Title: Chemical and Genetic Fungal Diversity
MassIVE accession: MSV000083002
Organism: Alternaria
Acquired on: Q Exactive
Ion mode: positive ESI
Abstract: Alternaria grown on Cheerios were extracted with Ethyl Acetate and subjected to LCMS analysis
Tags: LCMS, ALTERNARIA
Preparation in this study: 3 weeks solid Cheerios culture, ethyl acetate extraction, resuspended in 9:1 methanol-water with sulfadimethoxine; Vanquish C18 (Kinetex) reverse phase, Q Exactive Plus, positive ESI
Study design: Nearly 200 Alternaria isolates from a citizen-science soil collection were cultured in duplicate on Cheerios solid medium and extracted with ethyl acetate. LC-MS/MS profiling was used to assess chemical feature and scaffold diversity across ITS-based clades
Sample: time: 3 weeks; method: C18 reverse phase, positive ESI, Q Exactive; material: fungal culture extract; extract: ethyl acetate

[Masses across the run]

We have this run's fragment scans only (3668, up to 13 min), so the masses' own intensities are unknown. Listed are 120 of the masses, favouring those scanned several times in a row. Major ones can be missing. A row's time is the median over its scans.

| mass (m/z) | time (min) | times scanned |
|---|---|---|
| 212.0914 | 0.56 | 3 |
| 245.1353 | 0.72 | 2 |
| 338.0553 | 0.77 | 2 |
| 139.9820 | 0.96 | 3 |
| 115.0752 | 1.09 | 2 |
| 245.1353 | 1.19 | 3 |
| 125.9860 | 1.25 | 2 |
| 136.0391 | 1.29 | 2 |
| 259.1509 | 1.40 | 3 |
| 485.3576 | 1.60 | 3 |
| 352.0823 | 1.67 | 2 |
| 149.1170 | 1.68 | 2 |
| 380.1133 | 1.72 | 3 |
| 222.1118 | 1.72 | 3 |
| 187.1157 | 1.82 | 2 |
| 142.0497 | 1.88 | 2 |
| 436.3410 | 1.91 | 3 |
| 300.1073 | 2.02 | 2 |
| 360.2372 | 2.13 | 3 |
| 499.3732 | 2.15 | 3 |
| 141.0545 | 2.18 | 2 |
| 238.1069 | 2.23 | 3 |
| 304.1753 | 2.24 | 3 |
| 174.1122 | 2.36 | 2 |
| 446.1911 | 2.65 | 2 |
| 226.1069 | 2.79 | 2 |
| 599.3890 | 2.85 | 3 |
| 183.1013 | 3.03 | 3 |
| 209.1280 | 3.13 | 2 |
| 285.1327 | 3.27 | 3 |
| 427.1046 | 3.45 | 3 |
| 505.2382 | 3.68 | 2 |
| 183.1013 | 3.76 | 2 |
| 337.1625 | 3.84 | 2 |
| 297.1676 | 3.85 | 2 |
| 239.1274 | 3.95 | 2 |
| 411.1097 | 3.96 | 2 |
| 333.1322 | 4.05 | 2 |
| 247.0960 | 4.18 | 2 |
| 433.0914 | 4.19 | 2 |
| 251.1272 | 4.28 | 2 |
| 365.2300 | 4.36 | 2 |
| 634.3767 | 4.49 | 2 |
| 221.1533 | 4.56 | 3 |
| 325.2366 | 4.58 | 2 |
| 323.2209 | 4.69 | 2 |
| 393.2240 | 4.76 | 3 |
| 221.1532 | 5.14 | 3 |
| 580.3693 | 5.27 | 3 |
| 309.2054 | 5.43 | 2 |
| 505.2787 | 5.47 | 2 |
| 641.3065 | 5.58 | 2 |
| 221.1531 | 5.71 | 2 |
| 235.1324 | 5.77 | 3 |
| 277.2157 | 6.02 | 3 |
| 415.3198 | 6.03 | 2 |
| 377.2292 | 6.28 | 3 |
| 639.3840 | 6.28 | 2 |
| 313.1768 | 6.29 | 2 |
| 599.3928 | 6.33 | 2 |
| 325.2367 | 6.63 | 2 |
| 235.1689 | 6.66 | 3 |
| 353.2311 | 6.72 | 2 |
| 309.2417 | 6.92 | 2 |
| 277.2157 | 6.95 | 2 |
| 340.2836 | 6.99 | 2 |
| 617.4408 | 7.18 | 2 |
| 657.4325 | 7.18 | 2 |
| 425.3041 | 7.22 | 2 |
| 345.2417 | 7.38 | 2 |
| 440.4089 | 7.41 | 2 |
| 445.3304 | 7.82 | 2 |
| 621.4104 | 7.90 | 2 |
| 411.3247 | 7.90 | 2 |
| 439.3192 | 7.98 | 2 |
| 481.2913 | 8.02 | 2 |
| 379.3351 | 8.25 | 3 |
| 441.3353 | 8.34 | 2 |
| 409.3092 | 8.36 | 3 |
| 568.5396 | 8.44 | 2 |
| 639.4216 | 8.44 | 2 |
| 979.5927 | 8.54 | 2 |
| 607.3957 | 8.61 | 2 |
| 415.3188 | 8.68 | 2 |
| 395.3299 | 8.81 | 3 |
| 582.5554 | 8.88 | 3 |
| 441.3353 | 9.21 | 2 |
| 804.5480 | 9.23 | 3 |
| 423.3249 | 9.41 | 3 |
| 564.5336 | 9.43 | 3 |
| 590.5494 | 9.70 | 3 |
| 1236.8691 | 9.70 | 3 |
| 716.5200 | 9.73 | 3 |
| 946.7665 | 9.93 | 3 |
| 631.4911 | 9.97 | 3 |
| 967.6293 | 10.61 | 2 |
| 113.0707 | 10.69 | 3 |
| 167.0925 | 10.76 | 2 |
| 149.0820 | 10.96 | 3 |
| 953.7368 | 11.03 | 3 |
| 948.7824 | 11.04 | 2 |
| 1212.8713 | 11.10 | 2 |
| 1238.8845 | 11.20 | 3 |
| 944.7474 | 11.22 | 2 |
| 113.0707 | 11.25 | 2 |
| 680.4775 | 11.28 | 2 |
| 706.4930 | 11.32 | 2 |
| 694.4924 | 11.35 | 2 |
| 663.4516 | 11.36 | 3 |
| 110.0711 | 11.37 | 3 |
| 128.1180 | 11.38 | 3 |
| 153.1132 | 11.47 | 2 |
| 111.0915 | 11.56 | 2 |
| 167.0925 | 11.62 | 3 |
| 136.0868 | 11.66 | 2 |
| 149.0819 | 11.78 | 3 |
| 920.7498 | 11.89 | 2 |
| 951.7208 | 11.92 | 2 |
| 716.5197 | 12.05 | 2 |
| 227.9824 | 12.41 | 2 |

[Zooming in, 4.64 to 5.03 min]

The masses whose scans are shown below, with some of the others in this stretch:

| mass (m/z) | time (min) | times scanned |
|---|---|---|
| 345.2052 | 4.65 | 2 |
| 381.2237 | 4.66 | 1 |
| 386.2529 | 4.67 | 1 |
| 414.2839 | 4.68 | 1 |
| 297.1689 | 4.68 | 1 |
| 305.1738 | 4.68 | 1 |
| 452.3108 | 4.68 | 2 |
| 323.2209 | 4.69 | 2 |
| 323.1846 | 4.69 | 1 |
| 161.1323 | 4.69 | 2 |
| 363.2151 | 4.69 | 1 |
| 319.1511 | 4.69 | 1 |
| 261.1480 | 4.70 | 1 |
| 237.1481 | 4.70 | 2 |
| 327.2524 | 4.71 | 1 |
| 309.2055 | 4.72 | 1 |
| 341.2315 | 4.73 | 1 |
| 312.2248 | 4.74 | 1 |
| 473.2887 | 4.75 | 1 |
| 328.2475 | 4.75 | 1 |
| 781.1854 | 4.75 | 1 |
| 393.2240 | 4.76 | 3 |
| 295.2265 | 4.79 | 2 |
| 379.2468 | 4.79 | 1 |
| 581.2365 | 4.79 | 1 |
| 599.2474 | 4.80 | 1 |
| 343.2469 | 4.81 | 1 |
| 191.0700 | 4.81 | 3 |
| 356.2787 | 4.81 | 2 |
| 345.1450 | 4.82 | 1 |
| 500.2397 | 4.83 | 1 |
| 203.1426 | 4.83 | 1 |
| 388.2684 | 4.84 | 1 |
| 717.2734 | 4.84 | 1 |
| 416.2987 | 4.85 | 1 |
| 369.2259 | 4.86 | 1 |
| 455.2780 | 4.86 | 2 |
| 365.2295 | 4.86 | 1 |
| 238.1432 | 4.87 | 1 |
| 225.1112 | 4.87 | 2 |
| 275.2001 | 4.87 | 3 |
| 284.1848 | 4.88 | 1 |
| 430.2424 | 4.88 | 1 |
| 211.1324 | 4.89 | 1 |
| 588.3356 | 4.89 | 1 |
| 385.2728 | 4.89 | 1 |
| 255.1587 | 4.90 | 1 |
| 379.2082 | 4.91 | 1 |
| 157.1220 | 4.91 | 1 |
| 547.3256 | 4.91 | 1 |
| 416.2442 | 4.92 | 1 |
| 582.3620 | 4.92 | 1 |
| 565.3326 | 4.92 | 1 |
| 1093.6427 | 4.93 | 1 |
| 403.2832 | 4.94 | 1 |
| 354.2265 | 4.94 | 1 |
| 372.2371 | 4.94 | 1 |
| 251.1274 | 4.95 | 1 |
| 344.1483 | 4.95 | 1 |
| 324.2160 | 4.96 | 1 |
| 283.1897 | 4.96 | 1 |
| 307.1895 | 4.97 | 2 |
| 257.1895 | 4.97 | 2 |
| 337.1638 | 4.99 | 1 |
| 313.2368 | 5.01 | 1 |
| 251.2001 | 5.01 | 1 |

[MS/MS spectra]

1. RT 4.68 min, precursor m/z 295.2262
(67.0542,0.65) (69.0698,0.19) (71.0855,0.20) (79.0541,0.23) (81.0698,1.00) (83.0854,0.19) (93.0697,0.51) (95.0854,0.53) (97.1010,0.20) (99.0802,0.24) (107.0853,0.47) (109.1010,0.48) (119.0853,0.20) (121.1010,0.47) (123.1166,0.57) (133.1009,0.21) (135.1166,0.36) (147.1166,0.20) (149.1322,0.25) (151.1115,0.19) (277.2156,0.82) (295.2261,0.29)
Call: Composition C18H31O3+; not identified further.
Peaks:
295.2261 precursor
277.2156 C18H29O2+
151.1115 C10H15O+
149.1322 C11H17+
147.1166 C11H15+
135.1166 C10H15+
133.1009 C10H13+
123.1166 C9H15+
119.0853 C9H11+
109.1010 C8H13+
107.0853 C8H11+
99.0802 C6H11O+
97.1010 C7H13+
95.0854 C7H11+
93.0697 C7H9+
83.0854 C6H11+
81.0698 C6H9+
79.0541 C6H7+
71.0855 C5H11+
69.0698 C5H9+
67.0542 C5H7+

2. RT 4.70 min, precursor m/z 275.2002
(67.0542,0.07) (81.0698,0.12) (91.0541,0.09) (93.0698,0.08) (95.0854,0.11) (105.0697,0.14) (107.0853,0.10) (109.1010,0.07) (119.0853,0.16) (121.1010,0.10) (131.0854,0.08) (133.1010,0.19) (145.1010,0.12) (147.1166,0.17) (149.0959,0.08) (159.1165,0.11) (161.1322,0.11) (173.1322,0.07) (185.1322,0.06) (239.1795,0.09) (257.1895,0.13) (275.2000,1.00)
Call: Composition C18H27O2+; not identified further. Likely class: Fatty Acyls.
Peaks:
275.2000 precursor
257.1895 C18H25O+
239.1795 C18H23+
185.1322 C14H17+
173.1322 C13H17+
161.1322 C12H17+
159.1165 C12H15+
149.0959 C10H13O+
147.1166 C11H15+
145.1010 C11H13+
133.1010 C10H13+
131.0854 C10H11+
119.0853 C9H11+
109.1010 C8H13+
107.0853 C8H11+
105.0697 C8H9+
95.0854 C7H11+
93.0698 C7H9+
91.0541 C7H7+
81.0698 C6H9+
67.0542 C5H7+

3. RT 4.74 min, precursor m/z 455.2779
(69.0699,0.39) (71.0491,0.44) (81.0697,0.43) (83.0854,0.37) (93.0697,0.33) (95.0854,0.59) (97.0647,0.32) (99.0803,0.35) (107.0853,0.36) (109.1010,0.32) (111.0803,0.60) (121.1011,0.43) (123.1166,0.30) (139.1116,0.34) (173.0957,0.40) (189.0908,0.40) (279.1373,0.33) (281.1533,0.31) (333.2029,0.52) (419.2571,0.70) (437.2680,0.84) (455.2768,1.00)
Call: Composition C28H39O5+; not identified further.
Peaks:
455.2768 precursor
437.2680 C28H37O4+
419.2571 C28H35O3+
281.1533 C19H21O2+
279.1373 C19H19O2+
189.0908 C12H13O2+
173.0957 C12H13O+
139.1116 C9H15O+
123.1166 C9H15+
111.0803 C7H11O+
109.1010 C8H13+
107.0853 C8H11+
99.0803 C6H11O+
97.0647 C6H9O+
95.0854 C7H11+
93.0697 C7H9+
83.0854 C6H11+
81.0697 C6H9+
71.0491 C4H7O+
69.0699 C5H9+

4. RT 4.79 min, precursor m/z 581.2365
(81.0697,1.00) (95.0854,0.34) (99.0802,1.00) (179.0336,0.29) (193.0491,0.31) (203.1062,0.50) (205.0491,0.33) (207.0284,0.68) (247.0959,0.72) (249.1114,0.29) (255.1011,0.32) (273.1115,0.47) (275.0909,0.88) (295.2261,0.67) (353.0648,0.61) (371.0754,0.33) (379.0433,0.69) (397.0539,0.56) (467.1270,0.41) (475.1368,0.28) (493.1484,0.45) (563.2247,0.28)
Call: Precursor ion composition C32H37O10+; no structure assigned.
Peaks:
563.2247 C32H35O9+
493.1484 C27H25O9+
397.0539 C20H13O9+
379.0433 C20H11O8+
371.0754 C19H15O8+
353.0648 C19H13O7+
275.0909 C15H15O5+
273.1115 C16H17O4+
255.1011 C16H15O3+
249.1114 C14H17O4+
247.0959 C14H15O4+
207.0284 C10H7O5+
205.0491 C11H9O4+
203.1062 C13H15O2+
193.0491 C10H9O4+
179.0336 C9H7O4+
99.0802 C6H11O+
95.0854 C7H11+
81.0697 C6H9+

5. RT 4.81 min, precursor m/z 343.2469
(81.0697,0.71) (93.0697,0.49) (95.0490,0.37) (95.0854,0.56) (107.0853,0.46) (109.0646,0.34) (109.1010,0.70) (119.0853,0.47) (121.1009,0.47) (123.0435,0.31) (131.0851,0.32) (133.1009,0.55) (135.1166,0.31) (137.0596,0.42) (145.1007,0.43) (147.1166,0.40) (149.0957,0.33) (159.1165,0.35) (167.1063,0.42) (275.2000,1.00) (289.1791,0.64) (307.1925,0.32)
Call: Tentative composition C19H35O5+.
Peaks:
275.2000 C18H27O2+
167.1063 C10H15O2+
159.1165 C12H15+
149.0957 C10H13O+
147.1166 C11H15+
145.1007 C11H13+
137.0596 C8H9O2+
135.1166 C10H15+
133.1009 C10H13+
131.0851 C10H11+
123.0435 C7H7O2+
119.0853 C9H11+
109.1010 C8H13+
109.0646 C7H9O+
107.0853 C8H11+
95.0854 C7H11+
95.0490 C6H7O+
93.0697 C7H9+
81.0697 C6H9+

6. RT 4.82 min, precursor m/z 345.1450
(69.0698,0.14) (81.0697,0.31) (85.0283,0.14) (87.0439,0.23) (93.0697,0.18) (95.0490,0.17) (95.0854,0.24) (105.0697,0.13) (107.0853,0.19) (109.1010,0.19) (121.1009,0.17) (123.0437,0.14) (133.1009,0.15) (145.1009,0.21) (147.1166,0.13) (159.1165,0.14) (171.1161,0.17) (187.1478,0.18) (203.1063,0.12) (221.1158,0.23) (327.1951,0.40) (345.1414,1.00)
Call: Fragments with one fitting formula: 171.1161 C13H15+, 159.1165 C12H15+, 147.1166 C11H15+, 145.1009 C11H13+, 133.1009 C10H13+, 123.0437 C7H7O2+, 109.1010 C8H13+, 107.0853 C8H11+, 105.0697 C8H9+, 95.0854 C7H11+, 95.0490 C6H7O+, 93.0697 C7H9+, 87.0439 C4H7O2+, 85.0283 C4H5O2+, 81.0697 C6H9+, 69.0698 C5H9+. Formula: undetermined. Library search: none.

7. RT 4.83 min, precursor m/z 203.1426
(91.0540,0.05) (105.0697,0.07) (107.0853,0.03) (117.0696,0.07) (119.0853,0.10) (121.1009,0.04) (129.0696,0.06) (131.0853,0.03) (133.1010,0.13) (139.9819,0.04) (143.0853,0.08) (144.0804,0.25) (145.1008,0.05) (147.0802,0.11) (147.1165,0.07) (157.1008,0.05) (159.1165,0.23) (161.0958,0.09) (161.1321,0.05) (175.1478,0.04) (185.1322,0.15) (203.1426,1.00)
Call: Composition C14H19O+; not identified further.
Peaks:
203.1426 precursor
185.1322 C14H17+
175.1478 C13H19+
161.1321 C12H17+
161.0958 C11H13O+
159.1165 C12H15+
157.1008 C12H13+
147.1165 C11H15+
147.0802 C10H11O+
145.1008 C11H13+
143.0853 C11H11+
133.1010 C10H13+
131.0853 C10H11+
129.0696 C10H9+
119.0853 C9H11+
117.0696 C9H9+
107.0853 C8H11+
105.0697 C8H9+
91.0540 C7H7+

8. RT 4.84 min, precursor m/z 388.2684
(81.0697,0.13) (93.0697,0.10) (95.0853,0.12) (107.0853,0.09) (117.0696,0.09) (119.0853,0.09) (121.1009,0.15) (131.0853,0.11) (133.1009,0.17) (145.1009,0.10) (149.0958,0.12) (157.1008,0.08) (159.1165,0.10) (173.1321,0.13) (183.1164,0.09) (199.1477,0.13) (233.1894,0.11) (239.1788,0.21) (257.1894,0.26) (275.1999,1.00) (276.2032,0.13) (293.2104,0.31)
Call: Likely formula C20H34O6 ([M+NH4]+, ion C20H38NO6+).
Peaks:
293.2104 C18H29O3+
275.1999 C18H27O2+
257.1894 C18H25O+
239.1788 C18H23+
199.1477 C15H19+
183.1164 C14H15+
173.1321 C13H17+
159.1165 C12H15+
157.1008 C12H13+
149.0958 C10H13O+
145.1009 C11H13+
133.1009 C10H13+
131.0853 C10H11+
119.0853 C9H11+
117.0696 C9H9+
107.0853 C8H11+
95.0853 C7H11+
93.0697 C7H9+
81.0697 C6H9+

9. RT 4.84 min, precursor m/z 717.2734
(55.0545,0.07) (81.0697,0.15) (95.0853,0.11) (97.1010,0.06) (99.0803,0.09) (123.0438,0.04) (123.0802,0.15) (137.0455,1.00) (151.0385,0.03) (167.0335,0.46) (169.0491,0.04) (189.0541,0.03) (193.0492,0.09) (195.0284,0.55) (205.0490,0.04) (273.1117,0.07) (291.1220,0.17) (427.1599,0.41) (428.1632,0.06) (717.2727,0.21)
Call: Fragments with one fitting formula: 137.0455 C5H5N4O+, 123.0802 C8H11O+, 99.0803 C6H11O+, 97.1010 C7H13+, 95.0853 C7H11+, 81.0697 C6H9+, 55.0545 C4H7+. Formula: undetermined. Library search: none.

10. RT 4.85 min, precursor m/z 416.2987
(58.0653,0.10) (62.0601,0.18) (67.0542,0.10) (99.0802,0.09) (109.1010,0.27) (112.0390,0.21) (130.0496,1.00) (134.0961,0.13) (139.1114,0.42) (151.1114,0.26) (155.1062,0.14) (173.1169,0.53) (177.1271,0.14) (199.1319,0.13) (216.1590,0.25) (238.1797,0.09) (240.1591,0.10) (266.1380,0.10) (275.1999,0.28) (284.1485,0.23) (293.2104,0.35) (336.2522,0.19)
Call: Fragments with one fitting formula: 173.1169 C9H17O3+, 155.1062 C9H15O2+, 151.1114 C10H15O+, 139.1114 C9H15O+, 134.0961 C9H12N+, 130.0496 C5H8NO3+, 112.0390 C5H6NO2+, 109.1010 C8H13+, 99.0802 C6H11O+, 67.0542 C5H7+, 62.0601 C2H8NO+, 58.0653 C3H8N+. Formula: undetermined. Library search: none.

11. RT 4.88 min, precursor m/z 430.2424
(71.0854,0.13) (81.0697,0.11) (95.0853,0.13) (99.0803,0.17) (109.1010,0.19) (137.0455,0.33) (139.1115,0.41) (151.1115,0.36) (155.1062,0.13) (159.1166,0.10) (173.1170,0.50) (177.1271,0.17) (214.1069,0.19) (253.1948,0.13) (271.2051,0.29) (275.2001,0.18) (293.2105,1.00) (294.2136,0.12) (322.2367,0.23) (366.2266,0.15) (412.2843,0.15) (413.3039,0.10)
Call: Tentative composition C22H32N5O4+. This scan alone may not settle the call.
Peaks:
366.2266 C18H30N4O4+•
293.2105 C18H29O3+
275.2001 C18H27O2+
271.2051 C19H27O+
253.1948 C19H25+
214.1069 C10H16NO4+
177.1271 C12H17O+
173.1170 C9H17O3+
159.1166 C12H15+
155.1062 C9H15O2+
151.1115 C10H15O+
139.1115 C9H15O+
137.0455 C5H5N4O+
109.1010 C8H13+
99.0803 C6H11O+
95.0853 C7H11+
81.0697 C6H9+
71.0854 C5H11+

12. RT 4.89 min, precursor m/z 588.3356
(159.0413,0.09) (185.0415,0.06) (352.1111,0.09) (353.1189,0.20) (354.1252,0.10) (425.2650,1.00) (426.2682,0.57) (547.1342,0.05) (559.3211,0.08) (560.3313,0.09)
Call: Likely formula C28H47N5O7 ([M+Na]+, ion C28H47N5NaO7+). This scan alone may not settle the call.
Peaks:
426.2682 C18H37N5NaO5+
353.1189 C13H20N3NaO7+•
352.1111 C13H19N3NaO7+
185.0415 C6H10NaO5+
159.0413 C8H8NaO2+

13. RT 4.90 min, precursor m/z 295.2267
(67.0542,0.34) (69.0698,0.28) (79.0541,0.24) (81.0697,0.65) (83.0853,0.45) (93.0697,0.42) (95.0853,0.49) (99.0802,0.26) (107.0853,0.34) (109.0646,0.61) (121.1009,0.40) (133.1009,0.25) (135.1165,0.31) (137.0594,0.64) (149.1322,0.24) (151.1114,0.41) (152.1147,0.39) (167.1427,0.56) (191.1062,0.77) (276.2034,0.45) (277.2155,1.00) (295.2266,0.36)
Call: Composition C18H31O3+; not identified further.
Peaks:
295.2266 precursor
277.2155 C18H29O2+
167.1427 C11H19O+
151.1114 C10H15O+
149.1322 C11H17+
137.0594 C8H9O2+
135.1165 C10H15+
133.1009 C10H13+
109.0646 C7H9O+
107.0853 C8H11+
99.0802 C6H11O+
95.0853 C7H11+
93.0697 C7H9+
83.0853 C6H11+
81.0697 C6H9+
79.0541 C6H7+
69.0698 C5H9+
67.0542 C5H7+

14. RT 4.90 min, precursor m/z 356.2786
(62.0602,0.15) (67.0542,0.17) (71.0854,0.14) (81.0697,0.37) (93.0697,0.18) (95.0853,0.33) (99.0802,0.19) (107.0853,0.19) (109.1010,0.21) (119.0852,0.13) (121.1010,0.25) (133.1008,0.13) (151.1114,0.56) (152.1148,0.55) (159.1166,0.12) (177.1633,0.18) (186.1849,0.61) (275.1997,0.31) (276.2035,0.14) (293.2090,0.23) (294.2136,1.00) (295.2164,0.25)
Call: Likely formula C20H37NO4 ([M+H]+, ion C20H38NO4+).
Peaks:
275.1997 C18H27O2+
186.1849 C11H24NO+
177.1633 C13H21+
159.1166 C12H15+
151.1114 C10H15O+
133.1008 C10H13+
119.0852 C9H11+
109.1010 C8H13+
107.0853 C8H11+
99.0802 C6H11O+
95.0853 C7H11+
93.0697 C7H9+
81.0697 C6H9+
71.0854 C5H11+
67.0542 C5H7+
62.0602 C2H8NO+

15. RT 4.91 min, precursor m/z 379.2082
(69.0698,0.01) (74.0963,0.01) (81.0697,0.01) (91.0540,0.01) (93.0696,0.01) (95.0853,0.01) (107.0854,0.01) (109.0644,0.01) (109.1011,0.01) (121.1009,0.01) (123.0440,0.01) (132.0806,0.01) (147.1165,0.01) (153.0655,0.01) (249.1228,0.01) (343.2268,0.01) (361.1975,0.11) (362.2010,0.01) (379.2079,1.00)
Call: Composition C19H32NaO6+; not identified further. Another ion of the same compound would help confirm this.
Peaks:
379.2079 precursor
361.1975 C19H30NaO5+
147.1165 C11H15+
123.0440 C7H7O2+
109.1011 C8H13+
109.0644 C7H9O+
107.0854 C8H11+
95.0853 C7H11+
93.0696 C7H9+
91.0540 C7H7+
81.0697 C6H9+
69.0698 C5H9+

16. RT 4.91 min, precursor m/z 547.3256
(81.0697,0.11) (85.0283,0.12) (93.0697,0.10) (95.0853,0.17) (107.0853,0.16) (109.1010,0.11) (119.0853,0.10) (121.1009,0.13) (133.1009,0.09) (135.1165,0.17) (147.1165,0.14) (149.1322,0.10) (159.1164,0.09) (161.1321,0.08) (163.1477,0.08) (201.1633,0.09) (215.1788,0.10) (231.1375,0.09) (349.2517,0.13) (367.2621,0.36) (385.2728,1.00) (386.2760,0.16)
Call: Likely formula C31H46O8 ([M+H]+, ion C31H47O8+).
Peaks:
385.2728 C25H37O3+
367.2621 C25H35O2+
349.2517 C25H33O+
231.1375 C15H19O2+
215.1788 C16H23+
201.1633 C15H21+
163.1477 C12H19+
161.1321 C12H17+
159.1164 C12H15+
149.1322 C11H17+
147.1165 C11H15+
135.1165 C10H15+
133.1009 C10H13+
119.0853 C9H11+
109.1010 C8H13+
107.0853 C8H11+
95.0853 C7H11+
93.0697 C7H9+
85.0283 C4H5O2+
81.0697 C6H9+

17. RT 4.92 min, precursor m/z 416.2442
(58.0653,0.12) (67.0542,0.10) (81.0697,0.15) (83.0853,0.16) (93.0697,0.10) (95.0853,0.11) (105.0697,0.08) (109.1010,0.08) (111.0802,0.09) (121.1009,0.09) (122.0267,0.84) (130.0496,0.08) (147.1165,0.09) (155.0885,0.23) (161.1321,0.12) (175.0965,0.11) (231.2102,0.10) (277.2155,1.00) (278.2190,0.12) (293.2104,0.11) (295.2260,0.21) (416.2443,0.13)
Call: Likely formula C21H37NO5S ([M+H]+, ion C21H38NO5S+).
Peaks:
416.2443 precursor
295.2260 C18H31O3+
293.2104 C18H29O3+
277.2155 C18H29O2+
231.2102 C17H27+
175.0965 C8H15O4+
161.1321 C12H17+
155.0885 C9H15S+
147.1165 C11H15+
130.0496 C5H8NO3+
122.0267 C3H8NO2S+
111.0802 C7H11O+
109.1010 C8H13+
105.0697 C8H9+
95.0853 C7H11+
93.0697 C7H9+
83.0853 C6H11+
81.0697 C6H9+
67.0542 C5H7+
58.0653 C3H8N+

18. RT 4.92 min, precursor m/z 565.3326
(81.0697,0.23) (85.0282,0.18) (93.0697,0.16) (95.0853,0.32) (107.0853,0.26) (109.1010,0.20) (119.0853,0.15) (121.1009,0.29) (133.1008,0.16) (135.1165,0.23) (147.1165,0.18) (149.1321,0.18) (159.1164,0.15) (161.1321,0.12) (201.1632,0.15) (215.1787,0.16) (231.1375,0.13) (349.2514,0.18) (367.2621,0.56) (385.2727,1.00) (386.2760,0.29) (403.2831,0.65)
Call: Fragments with one fitting formula: 161.1321 C12H17+, 159.1164 C12H15+, 149.1321 C11H17+, 147.1165 C11H15+, 135.1165 C10H15+, 133.1008 C10H13+, 119.0853 C9H11+, 109.1010 C8H13+, 107.0853 C8H11+, 95.0853 C7H11+, 93.0697 C7H9+, 85.0282 C4H5O2+, 81.0697 C6H9+. Formula: undetermined. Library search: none.

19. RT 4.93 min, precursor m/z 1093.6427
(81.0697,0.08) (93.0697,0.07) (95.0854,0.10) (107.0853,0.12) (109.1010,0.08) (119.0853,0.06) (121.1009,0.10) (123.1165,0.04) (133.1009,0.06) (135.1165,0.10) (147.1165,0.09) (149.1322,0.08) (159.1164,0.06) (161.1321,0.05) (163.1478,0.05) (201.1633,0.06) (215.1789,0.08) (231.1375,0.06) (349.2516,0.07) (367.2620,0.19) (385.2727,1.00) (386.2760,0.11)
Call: Appears at about the same time as scan 16, and the two masses fit one molecule, C31H46O8, as [M+H]+ there and [2M+H]+ here. From this scan alone: Fragments with one fitting formula: 163.1478 C12H19+, 161.1321 C12H17+, 159.1164 C12H15+, 149.1322 C11H17+, 147.1165 C11H15+, 135.1165 C10H15+, 133.1009 C10H13+, 119.0853 C9H11+, 109.1010 C8H13+, 107.0853 C8H11+, 95.0854 C7H11+, 93.0697 C7H9+, 81.0697 C6H9+. Formula: undetermined. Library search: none.

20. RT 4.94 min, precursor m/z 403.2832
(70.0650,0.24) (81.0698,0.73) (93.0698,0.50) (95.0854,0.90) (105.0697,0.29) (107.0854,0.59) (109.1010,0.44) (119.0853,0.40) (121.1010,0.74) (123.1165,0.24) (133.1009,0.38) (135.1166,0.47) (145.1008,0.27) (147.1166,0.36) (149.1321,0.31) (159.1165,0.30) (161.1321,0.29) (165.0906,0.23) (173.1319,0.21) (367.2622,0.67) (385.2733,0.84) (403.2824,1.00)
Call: Neutral losses: H2O to 385.2733, 2 H2O to 367.2622. Fragments with one fitting formula: 173.1319 C13H17+, 161.1321 C12H17+, 159.1165 C12H15+, 149.1321 C11H17+, 147.1166 C11H15+, 145.1008 C11H13+, 135.1166 C10H15+, 133.1009 C10H13+, 123.1165 C9H15+, 119.0853 C9H11+, 109.1010 C8H13+, 107.0854 C8H11+, 105.0697 C8H9+, 95.0854 C7H11+, 93.0698 C7H9+, 81.0698 C6H9+, 70.0650 C4H8N+. Formula: undetermined. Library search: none.

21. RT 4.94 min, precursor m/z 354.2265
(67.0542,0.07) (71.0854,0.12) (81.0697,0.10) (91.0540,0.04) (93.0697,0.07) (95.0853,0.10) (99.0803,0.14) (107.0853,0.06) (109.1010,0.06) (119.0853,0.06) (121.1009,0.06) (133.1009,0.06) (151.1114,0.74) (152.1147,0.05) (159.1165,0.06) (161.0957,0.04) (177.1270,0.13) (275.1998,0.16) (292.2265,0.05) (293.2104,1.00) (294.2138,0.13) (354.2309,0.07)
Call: Tentative composition C19H32NO5+.
Peaks:
354.2309 precursor
293.2104 C18H29O3+
292.2265 C18H30NO2+
275.1998 C18H27O2+
177.1270 C12H17O+
161.0957 C11H13O+
159.1165 C12H15+
151.1114 C10H15O+
133.1009 C10H13+
119.0853 C9H11+
109.1010 C8H13+
107.0853 C8H11+
99.0803 C6H11O+
95.0853 C7H11+
93.0697 C7H9+
91.0540 C7H7+
81.0697 C6H9+
71.0854 C5H11+
67.0542 C5H7+

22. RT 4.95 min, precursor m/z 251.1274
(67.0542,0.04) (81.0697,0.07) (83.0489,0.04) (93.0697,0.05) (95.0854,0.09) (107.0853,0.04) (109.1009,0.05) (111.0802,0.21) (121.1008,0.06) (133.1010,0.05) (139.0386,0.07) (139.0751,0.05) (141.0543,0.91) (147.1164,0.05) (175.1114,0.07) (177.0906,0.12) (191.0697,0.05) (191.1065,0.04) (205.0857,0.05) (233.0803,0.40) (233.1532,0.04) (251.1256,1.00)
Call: Fragments with one fitting formula: 147.1164 C11H15+, 141.0543 C7H9O3+, 139.0386 C7H7O3+, 133.1010 C10H13+, 111.0802 C7H11O+, 109.1009 C8H13+, 95.0854 C7H11+, 93.0697 C7H9+, 81.0697 C6H9+. Formula: undetermined. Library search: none.

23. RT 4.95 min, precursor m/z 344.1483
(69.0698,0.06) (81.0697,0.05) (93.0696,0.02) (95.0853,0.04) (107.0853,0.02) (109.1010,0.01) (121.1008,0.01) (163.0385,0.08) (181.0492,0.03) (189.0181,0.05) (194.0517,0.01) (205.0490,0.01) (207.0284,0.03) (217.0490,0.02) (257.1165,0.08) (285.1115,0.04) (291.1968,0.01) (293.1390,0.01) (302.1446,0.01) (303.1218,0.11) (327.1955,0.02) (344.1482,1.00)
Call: Tentative composition C19H22NO5+. This scan alone may not settle the call.
Peaks:
344.1482 precursor
303.1218 C17H19O5+
285.1115 C17H17O4+
257.1165 C16H17O3+
217.0490 C12H9O4+
207.0284 C10H7O5+
205.0490 C11H9O4+
181.0492 C9H9O4+
163.0385 C9H7O3+
109.1010 C8H13+
107.0853 C8H11+
95.0853 C7H11+
93.0696 C7H9+
81.0697 C6H9+
69.0698 C5H9+

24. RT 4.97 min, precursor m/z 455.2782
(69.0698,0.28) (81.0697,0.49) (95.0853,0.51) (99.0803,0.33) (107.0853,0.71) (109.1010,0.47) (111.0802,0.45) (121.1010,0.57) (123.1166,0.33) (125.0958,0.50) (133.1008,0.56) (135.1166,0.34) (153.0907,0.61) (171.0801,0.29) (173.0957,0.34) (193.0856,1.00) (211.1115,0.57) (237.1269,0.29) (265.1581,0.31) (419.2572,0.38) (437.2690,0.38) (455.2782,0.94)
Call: Composition C28H39O5+; not identified further. Likely class: Steroids and steroid derivatives.
Peaks:
455.2782 precursor
437.2690 C28H37O4+
419.2572 C28H35O3+
265.1581 C19H21O+
237.1269 C17H17O+
211.1115 C15H15O+
193.0856 C11H13O3+
173.0957 C12H13O+
171.0801 C12H11O+
153.0907 C9H13O2+
135.1166 C10H15+
133.1008 C10H13+
125.0958 C8H13O+
123.1166 C9H15+
111.0802 C7H11O+
109.1010 C8H13+
107.0853 C8H11+
99.0803 C6H11O+
95.0853 C7H11+
81.0697 C6H9+
69.0698 C5H9+

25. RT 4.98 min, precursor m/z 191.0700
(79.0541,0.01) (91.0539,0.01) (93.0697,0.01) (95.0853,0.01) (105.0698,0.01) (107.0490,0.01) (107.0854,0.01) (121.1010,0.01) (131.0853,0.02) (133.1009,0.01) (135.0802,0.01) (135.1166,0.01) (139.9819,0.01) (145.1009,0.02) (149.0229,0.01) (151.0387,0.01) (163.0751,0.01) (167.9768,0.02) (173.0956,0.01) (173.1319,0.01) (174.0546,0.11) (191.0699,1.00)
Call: Tentative composition C11H11O3+. May be an in-source fragment.

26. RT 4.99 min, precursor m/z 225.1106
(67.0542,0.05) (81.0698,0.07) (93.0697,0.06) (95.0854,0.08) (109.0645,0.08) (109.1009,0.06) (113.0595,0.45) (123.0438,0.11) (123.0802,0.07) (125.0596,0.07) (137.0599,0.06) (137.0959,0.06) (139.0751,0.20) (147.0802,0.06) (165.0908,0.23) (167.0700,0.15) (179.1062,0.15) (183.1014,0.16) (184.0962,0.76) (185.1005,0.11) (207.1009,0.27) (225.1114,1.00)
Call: Composition C12H17O4+; not identified further.
Peaks:
225.1114 precursor
207.1009 C12H15O3+
183.1014 C10H15O3+
179.1062 C11H15O2+
167.0700 C9H11O3+
165.0908 C10H13O2+
147.0802 C10H11O+
139.0751 C8H11O2+
137.0959 C9H13O+
137.0599 C8H9O2+
125.0596 C7H9O2+
123.0802 C8H11O+
123.0438 C7H7O2+
113.0595 C6H9O2+
109.1009 C8H13+
109.0645 C7H9O+
95.0854 C7H11+
93.0697 C7H9+
81.0698 C6H9+
67.0542 C5H7+

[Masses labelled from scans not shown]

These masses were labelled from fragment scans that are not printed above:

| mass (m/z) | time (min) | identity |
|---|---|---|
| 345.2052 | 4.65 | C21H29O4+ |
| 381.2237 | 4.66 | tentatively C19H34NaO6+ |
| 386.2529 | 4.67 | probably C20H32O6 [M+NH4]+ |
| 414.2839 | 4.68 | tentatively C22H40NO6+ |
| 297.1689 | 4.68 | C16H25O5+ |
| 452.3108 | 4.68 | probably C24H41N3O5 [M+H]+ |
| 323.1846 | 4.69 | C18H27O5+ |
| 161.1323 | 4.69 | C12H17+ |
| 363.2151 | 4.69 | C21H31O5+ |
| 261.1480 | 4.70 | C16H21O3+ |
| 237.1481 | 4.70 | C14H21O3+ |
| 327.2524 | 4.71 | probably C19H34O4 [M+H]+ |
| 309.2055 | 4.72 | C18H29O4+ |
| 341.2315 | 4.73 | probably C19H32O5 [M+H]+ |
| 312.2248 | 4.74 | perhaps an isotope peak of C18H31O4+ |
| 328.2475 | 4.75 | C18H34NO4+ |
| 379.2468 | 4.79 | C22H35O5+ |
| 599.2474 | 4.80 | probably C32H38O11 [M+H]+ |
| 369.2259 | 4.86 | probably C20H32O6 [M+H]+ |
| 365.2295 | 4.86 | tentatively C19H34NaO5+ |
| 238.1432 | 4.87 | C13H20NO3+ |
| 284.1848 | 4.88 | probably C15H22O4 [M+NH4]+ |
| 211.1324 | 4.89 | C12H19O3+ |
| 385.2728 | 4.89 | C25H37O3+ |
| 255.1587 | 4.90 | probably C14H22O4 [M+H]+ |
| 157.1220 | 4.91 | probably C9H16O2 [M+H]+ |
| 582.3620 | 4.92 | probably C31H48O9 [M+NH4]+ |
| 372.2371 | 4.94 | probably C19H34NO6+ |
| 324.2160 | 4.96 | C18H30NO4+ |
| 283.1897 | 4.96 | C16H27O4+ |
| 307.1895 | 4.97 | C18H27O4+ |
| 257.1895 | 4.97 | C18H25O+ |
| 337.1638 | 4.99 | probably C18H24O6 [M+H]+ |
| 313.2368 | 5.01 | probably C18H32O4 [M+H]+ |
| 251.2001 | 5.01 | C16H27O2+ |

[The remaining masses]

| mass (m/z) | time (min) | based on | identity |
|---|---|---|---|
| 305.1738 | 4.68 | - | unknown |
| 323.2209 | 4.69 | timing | probably [M+H-H2O]+ of the molecule that gives 341.2315 (C19H32O5) |
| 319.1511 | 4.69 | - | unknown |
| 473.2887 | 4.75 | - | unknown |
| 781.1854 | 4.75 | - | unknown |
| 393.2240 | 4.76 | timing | probably [M+Na]+ of the molecule that gives 388.2684 (C20H34O6) |
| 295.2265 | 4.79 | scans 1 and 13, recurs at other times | C18H31O3+ (perhaps background, or a peak's tail) |
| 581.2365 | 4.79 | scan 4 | C32H37O10+ |
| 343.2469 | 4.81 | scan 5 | tentatively C19H35O5+ |
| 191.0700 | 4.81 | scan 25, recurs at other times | tentatively C11H11O3+ (perhaps background, or a peak's tail) |
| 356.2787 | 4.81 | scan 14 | probably C20H37NO4 [M+H]+ |
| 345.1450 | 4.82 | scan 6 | unknown |
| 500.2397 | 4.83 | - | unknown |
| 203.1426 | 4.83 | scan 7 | C14H19O+ |
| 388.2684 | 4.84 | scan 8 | probably C20H34O6 [M+NH4]+ |
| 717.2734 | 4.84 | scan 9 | unknown |
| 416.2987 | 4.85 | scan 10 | unknown |
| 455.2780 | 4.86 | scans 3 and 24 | C28H39O5+ |
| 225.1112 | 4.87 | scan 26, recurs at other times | C12H17O4+ (perhaps background, or a peak's tail) |
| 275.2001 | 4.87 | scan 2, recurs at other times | C18H27O2+ (perhaps background, or a peak's tail) |
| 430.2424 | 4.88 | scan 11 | tentatively C22H32N5O4+ |
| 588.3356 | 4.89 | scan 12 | probably C28H47N5O7 [M+Na]+ |
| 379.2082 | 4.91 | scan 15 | probably C19H32NaO6+ |
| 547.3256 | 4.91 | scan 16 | probably C31H46O8 [M+H]+ |
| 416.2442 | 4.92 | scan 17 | probably C21H37NO5S [M+H]+ |
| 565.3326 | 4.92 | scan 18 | unknown |
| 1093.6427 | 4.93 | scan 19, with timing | probably [2M+H]+ of the molecule that gives 547.3256 (C31H46O8) |
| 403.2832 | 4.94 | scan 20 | unknown |
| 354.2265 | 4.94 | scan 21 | tentatively C19H32NO5+ |
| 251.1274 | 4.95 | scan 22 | unknown |
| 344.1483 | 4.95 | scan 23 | tentatively C19H22NO5+ |

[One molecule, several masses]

- At 4.73 min, 2 masses probably come from one molecule, C19H32O5: 341.2315 [M+H]+ and 323.2209 [M+H-H2O]+.
- At 4.84 min, 2 masses probably come from one molecule, C20H34O6: 388.2684 [M+NH4]+ and 393.2240 [M+Na]+.
- At 4.91 min, 2 masses probably come from one molecule, C31H46O8: 547.3256 [M+H]+ and 1093.6427 [2M+H]+.